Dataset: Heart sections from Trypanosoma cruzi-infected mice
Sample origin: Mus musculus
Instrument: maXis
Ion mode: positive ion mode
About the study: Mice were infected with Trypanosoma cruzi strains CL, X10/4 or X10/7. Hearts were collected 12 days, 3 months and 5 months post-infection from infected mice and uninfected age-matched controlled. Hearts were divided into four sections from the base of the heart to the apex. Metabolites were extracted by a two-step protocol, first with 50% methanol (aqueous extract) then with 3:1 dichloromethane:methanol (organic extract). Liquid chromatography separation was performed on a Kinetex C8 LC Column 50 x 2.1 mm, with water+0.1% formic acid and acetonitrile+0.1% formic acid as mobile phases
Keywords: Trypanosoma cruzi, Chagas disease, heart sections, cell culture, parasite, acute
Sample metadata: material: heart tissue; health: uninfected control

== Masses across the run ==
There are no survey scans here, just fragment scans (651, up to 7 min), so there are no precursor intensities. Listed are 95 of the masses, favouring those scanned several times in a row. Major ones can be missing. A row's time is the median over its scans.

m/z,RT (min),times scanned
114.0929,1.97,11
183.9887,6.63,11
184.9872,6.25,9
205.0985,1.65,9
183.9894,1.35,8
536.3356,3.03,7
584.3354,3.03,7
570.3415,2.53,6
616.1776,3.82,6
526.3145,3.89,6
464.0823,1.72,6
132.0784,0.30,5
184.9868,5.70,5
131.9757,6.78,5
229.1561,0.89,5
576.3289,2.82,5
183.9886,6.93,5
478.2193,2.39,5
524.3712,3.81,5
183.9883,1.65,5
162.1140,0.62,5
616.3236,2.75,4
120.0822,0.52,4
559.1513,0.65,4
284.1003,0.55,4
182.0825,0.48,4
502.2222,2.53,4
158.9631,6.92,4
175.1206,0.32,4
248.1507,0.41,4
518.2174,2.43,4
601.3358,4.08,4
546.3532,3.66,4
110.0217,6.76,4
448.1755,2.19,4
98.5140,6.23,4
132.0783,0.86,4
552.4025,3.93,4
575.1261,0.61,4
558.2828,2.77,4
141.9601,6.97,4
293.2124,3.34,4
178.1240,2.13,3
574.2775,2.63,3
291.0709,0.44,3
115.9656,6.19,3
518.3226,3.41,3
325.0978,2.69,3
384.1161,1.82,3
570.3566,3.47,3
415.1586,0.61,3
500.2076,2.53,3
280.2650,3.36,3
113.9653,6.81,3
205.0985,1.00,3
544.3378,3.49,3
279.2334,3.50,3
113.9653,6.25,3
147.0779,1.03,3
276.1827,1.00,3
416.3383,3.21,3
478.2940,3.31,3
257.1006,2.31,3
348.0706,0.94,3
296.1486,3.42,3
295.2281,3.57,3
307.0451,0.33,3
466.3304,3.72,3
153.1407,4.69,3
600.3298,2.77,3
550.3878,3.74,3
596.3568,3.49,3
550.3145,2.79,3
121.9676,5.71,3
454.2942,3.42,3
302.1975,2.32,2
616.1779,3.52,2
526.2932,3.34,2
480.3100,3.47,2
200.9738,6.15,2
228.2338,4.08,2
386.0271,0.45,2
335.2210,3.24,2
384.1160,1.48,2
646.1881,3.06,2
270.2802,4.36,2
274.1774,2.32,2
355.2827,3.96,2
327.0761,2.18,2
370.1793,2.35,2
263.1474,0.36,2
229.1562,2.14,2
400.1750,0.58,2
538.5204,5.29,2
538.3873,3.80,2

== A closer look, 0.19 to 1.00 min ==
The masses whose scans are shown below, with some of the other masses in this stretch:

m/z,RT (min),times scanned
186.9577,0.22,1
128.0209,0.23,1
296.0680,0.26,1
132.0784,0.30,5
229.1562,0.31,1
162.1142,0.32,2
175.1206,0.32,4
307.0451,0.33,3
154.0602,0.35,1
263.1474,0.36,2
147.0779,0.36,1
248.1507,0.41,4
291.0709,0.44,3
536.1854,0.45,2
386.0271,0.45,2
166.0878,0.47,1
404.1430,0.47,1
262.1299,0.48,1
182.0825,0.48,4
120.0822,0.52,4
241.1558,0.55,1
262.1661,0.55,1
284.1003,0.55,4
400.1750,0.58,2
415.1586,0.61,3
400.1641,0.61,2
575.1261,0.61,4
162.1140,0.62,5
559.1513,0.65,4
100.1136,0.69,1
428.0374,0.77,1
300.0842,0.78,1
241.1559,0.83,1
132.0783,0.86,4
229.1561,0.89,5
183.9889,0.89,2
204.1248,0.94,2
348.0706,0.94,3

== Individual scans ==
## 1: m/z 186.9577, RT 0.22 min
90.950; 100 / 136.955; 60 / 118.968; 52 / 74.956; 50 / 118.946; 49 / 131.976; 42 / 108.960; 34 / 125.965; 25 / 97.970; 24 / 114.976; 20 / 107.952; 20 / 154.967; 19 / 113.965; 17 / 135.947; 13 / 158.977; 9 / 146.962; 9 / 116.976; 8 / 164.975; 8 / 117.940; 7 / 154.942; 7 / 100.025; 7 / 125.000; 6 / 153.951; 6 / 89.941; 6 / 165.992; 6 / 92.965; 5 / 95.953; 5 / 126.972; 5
Likely inorganic or metal-containing ion.

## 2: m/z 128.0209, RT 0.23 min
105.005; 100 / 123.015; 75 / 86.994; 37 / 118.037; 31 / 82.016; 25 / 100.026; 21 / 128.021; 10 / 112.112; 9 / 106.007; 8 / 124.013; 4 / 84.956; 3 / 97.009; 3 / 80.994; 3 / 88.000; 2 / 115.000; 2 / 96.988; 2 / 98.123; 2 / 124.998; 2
Precursor loses CO to 100.026, CH2O2 to 82.016.

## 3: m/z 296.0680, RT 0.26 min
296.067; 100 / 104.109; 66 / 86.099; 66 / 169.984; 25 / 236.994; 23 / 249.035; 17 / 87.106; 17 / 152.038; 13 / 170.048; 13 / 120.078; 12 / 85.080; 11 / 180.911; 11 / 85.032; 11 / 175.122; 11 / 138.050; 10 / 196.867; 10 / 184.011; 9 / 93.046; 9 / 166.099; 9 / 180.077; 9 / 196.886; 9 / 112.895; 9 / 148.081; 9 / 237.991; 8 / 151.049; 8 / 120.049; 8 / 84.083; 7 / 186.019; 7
Tentatively Glycero-3-phosphocholine, C[N+](C)(C)CCOP(=O)([O-])OCC(O)CO (C8H20NO6P, [M+K]+). This scan alone may not settle the call.
Possible structures for C8H20NO6P [M+K]+ (probability): 0.51 Glycero-3-phosphocholine, C[N+](C)(C)CCOP(=O)([O-])OCC(O)CO; 0.49 not listed
Fragment ions: m/z 84.083 C5H10N+; m/z 86.099 C5H12N+; m/z 104.109 C5H14NO+ (C3H6KO5P lost); m/z 236.994 C5H11KO6P+ (C3H9N lost); m/z 237.991 C4H10KNO6P+ (C4H10 lost); m/z 296.067 C8H20KNO6P+ (precursor)

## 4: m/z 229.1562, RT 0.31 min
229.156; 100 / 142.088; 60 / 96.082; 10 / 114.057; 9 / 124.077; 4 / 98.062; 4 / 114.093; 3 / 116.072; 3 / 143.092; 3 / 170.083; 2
Tentatively Tmap, CC(C(=O)N1CCCC1C(=O)[O-])[N+](C)(C)C (C11H21N2O3, [M]+).
Possible structures (probability): 0.69 Tmap, CC(C(=O)N1CCCC1C(=O)[O-])[N+](C)(C)C as [M]+; 0.03 C[N+](C)(C)CCC(=O)N1CCCC1C(=O)O as [M]+ (in silico); 0.28 not listed
Fragment ions: m/z 96.082 C6H10N+ (C5H11NO3 lost); m/z 98.062 C5H8NO+ (C6H13NO2 lost); m/z 114.057 C5H8NO2+ (C6H13NO lost); m/z 114.093 C6H12NO+ (C5H9NO2 lost); m/z 116.072 C5H10NO2+ (C6H11NO lost); m/z 124.077 C7H10NO+ (C4H11NO2 lost); m/z 142.088 C7H12NO2+ (C4H9NO lost); m/z 229.156 C11H21N2O3+ (precursor)

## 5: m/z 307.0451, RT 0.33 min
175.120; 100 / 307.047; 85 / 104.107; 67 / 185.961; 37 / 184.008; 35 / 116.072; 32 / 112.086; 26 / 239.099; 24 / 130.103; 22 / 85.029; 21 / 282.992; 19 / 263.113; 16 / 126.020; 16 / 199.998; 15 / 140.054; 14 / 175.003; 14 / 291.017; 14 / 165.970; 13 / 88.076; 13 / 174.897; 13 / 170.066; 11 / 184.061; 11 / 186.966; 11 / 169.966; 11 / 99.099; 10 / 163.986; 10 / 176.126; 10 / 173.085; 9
Precursor loses C5H8O4 to 175.003. Low-mass fragments fit 116.072 C5H10NO2+, 104.107 C5H14NO+, 88.076 C4H10NO+.

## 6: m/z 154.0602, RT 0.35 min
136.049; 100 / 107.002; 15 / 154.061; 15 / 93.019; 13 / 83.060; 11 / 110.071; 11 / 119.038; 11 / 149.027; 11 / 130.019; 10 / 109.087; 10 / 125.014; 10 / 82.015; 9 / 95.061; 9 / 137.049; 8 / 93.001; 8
Tentative composition C4H9N3NaO2+. This scan alone may not settle the call.
Possible structures for C4H9N3O2 [M+Na]+ (probability): 0.28 Creatine, CN(CC(=O)O)C(=N)N; 0.72 not listed
Fragment ions: m/z 110.071 C3H9N3Na+ (CO2 lost); m/z 136.049 C4H7N3NaO+ (H2O lost); m/z 154.061 C4H9N3NaO2+ (precursor)

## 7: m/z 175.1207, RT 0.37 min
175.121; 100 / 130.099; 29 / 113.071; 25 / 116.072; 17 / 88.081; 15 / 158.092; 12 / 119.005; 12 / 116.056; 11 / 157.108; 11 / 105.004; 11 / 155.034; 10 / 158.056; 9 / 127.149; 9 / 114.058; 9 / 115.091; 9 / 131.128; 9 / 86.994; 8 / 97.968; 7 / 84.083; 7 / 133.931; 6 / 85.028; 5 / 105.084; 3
Tentatively Arginine, NC(N)=NCCCC(N)C(=O)O or a related isomer (C6H14N4O2, [M+H]+).

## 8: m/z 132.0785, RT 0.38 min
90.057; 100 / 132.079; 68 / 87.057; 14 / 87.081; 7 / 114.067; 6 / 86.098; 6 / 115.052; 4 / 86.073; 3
[M+H]+ of C4H9N3O2, probably Creatine, CN(CC(=O)O)C(=N)N. This scan alone may not settle the call.
Possible structures for C4H9N3O2 [M+H]+ (probability): 0.75 Creatine, CN(CC(=O)O)C(=N)N; 0.25 not listed
Fragment ions: m/z 87.057 C3H7N2O+ (CH3NO lost); m/z 90.057 C3H8NO2+ (CH2N2 lost); m/z 114.067 C4H8N3O+ (H2O lost); m/z 132.079 C4H10N3O2+ (precursor)

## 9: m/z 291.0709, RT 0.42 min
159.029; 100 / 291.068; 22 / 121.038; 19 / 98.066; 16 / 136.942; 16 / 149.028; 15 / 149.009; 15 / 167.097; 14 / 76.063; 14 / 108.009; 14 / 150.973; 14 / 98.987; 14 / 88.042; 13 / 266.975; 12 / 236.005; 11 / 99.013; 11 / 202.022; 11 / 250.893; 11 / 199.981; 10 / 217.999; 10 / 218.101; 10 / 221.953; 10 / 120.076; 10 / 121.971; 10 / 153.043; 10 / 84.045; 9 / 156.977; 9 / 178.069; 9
Tentatively Inosine, O=c1nc[nH]c2c1ncn2C1OC(CO)C(O)C1O (C10H12N4O5, [M+Na]+). Class: Purine nucleosides. This scan alone may not settle the call.
Possible structures for C10H12N4O5 [M+Na]+ (probability): 0.69 Inosine, O=c1nc[nH]c2c1ncn2C1OC(CO)C(O)C1O; 0.04 Allopurinol riboside, OCC1OC(n2ncc3c(O)ncnc32)C(O)C1O; 0.27 not listed
Fragment ions: m/z 84.045 C4H6NO+; m/z 88.042 C3H6NO2+; m/z 159.029 C5H4N4NaO+ (C5H8O4 lost); m/z 202.022 C7H5N3NaO3+ (C3H7NO2 lost)

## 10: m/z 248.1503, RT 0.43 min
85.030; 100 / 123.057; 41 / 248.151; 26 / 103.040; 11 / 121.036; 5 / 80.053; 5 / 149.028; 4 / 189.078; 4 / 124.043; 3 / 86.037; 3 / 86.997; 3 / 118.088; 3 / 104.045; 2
Tentative composition C11H22NO5+.
Fragment ions: m/z 85.030 C4H5O2+ (C7H17NO3 lost); m/z 103.040 C4H7O3+ (C7H15NO2 lost); m/z 248.151 C11H22NO5+ (precursor)

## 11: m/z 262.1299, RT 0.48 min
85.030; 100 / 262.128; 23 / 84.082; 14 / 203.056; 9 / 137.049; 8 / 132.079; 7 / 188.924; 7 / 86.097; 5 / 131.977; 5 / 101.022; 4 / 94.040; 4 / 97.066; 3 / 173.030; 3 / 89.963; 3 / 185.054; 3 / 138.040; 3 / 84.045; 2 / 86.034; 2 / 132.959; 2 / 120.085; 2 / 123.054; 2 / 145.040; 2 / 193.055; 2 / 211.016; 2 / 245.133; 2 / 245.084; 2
C11H20NO6+; most likely C11H19NO6 as [M+H]+. No structure assigned.
Fragment ions: m/z 84.082 C5H10N+ (C6H10O6 lost); m/z 85.030 C4H5O2+ (C7H15NO4 lost); m/z 86.097 C5H12N+ (C6H8O6 lost); m/z 203.056 C8H11O6+ (C3H9N lost); m/z 262.128 C11H20NO6+ (precursor)

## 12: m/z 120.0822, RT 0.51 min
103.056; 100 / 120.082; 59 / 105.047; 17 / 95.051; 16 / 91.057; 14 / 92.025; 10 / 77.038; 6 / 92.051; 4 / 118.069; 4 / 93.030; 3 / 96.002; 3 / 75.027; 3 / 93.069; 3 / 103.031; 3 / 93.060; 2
The ion is C8H10N+. This scan alone may not settle the call.
Fragment ions: m/z 77.038 C6H5+ (C2H5N lost); m/z 91.057 C7H7+ (CH3N lost); m/z 103.056 C8H7+ (NH3 lost); m/z 120.082 C8H10N+ (precursor)

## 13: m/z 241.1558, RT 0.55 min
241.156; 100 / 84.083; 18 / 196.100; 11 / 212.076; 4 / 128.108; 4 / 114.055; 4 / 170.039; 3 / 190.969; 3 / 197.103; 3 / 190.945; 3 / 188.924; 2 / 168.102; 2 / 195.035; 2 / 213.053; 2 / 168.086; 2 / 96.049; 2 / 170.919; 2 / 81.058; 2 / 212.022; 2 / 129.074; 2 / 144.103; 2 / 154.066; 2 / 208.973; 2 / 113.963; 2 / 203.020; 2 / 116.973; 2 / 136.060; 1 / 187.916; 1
The ion is C12H21N2O3+. This scan alone may not settle the call.
Fragment ions: m/z 84.083 C5H10N+ (C7H11NO3 lost); m/z 114.055 C5H8NO2+ (C7H13NO lost); m/z 128.108 C7H14NO+ (C5H7NO2 lost); m/z 144.103 C7H14NO2+ (C5H7NO lost); m/z 168.102 C9H14NO2+ (C3H7NO lost); m/z 196.100 C10H14NO3+ (C2H7N lost); m/z 241.156 C12H21N2O3+ (precursor)

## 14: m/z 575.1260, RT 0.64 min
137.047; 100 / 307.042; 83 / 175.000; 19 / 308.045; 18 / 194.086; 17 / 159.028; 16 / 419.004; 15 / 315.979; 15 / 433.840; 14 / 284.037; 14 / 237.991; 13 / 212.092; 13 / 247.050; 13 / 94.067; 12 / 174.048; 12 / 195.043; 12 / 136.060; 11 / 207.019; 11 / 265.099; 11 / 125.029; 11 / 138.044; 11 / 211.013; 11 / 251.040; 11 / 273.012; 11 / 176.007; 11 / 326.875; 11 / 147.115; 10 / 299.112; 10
Low-mass fragments fit 94.067 C6H8N+.

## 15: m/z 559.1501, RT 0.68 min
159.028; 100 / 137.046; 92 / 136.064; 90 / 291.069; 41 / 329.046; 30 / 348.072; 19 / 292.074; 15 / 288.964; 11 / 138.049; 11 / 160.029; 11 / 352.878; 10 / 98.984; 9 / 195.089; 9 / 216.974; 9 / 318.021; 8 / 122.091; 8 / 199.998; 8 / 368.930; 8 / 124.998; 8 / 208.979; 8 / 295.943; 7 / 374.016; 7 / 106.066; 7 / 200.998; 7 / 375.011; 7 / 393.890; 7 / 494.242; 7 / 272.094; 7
The ion is C20H24N8NaO10+. This scan alone may not settle the call.
Fragment ions: m/z 106.066 C7H8N+

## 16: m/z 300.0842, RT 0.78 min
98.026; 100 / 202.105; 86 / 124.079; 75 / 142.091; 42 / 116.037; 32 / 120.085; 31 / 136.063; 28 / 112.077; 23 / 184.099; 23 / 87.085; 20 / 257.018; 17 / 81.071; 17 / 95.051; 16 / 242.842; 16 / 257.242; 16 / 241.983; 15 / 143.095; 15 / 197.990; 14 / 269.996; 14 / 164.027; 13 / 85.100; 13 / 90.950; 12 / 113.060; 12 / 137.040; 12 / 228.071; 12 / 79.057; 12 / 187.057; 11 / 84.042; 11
C9H19NO8P+; most likely C9H18NO8P as [M+H]+. No structure assigned.

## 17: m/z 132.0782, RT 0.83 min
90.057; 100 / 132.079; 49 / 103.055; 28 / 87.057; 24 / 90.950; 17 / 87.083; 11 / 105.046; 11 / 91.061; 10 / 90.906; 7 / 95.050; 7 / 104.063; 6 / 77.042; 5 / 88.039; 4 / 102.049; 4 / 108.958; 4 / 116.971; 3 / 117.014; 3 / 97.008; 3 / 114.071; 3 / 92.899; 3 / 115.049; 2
[M+H]+ of C4H9N3O2, probably Creatine, CN(CC(=O)O)C(=N)N. This scan alone may not settle the call.
Possible structures for C4H9N3O2 [M+H]+ (probability): 0.79 Creatine, CN(CC(=O)O)C(=N)N; 0.03 2-carbamimidamidopropanoic acid, CC(NC(=N)N)C(=O)O; 0.18 not listed
Fragment ions: m/z 87.057 C3H7N2O+ (CH3NO lost); m/z 90.057 C3H8NO2+ (CH2N2 lost); m/z 132.079 C4H10N3O2+ (precursor)

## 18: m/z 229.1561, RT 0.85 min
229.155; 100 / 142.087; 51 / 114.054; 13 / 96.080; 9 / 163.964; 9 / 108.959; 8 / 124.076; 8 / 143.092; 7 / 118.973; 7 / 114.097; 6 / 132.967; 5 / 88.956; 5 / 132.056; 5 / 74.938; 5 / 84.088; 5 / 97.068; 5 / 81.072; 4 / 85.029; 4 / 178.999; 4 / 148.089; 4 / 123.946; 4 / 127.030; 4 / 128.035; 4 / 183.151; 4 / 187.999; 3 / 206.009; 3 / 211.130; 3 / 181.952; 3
Tentative composition C11H21N2O3+.
Fragment ions: m/z 81.072 C6H9+ (C5H12N2O3 lost); m/z 85.029 C4H5O2+ (C7H16N2O lost); m/z 96.080 C6H10N+ (C5H11NO3 lost); m/z 114.054 C5H8NO2+ (C6H13NO lost); m/z 124.076 C7H10NO+ (C4H11NO2 lost); m/z 128.035 C5H6NO3+ (C6H15N lost); m/z 142.087 C7H12NO2+ (C4H9NO lost); m/z 183.151 C10H19N2O+ (CH2O2 lost); m/z 229.155 C11H21N2O3+ (precursor)

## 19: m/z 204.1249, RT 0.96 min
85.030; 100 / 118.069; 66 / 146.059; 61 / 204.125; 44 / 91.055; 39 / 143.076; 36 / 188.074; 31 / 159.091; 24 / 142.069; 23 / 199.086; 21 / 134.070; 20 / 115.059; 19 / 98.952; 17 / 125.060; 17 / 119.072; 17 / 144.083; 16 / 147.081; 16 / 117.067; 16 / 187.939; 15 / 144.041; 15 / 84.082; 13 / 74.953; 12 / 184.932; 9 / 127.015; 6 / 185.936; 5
The ion is C9H18NO4+. This scan alone may not settle the call.

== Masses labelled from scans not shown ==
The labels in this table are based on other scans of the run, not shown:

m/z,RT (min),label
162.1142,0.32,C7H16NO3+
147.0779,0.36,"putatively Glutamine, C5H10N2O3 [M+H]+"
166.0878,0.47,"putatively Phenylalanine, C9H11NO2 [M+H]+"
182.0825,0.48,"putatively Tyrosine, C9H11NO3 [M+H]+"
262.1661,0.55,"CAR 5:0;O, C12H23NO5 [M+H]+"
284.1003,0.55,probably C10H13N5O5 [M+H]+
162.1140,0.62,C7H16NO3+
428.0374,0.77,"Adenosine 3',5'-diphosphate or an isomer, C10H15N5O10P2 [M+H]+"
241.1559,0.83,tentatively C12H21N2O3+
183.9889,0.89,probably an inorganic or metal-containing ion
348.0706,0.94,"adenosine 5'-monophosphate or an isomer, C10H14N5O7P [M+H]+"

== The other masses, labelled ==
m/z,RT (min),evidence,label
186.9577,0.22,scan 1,probably an inorganic or metal-containing ion
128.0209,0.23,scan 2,not assigned
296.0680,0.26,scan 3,"tentatively Glycero-3-phosphocholine, C8H20NO6P [M+K]+"
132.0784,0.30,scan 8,"likely Creatine, C4H9N3O2 [M+H]+"
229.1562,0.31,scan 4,"tentatively Tmap, C11H21N2O3 [M]+"
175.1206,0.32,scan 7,"tentatively Arginine or an isomer, C6H14N4O2 [M+H]+"
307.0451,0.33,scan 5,not assigned
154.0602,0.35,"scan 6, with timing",probably [M+Na]+ of the molecule that gives 132.0784 (likely Creatine)
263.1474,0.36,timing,probably [2M+H]+ of the molecule that gives 132.0784 (likely Creatine)
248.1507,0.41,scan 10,tentatively C11H22NO5+
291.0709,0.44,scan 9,"tentatively Inosine, C10H12N4O5 [M+Na]+"
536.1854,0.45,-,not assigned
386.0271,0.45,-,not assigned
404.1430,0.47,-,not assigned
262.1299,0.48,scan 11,probably C11H19NO6 [M+H]+
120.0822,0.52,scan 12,probably C8H10N+
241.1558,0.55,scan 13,probably C12H21N2O3+
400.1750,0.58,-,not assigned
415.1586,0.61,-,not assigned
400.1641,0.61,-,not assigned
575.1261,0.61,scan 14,not assigned
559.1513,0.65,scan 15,probably C20H24N8NaO10+
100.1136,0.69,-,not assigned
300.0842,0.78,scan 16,probably C9H18NO8P [M+H]+
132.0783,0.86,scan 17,"likely Creatine, C4H9N3O2 [M+H]+"
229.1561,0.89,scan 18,tentatively C11H21N2O3+
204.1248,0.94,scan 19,probably C9H18NO4+

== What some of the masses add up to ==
- At 0.30 min, 3 masses probably come from one molecule, likely Creatine (C4H9N3O2): 132.0784 [M+H]+, 154.0602 [M+Na]+ and 263.1474 [2M+H]+.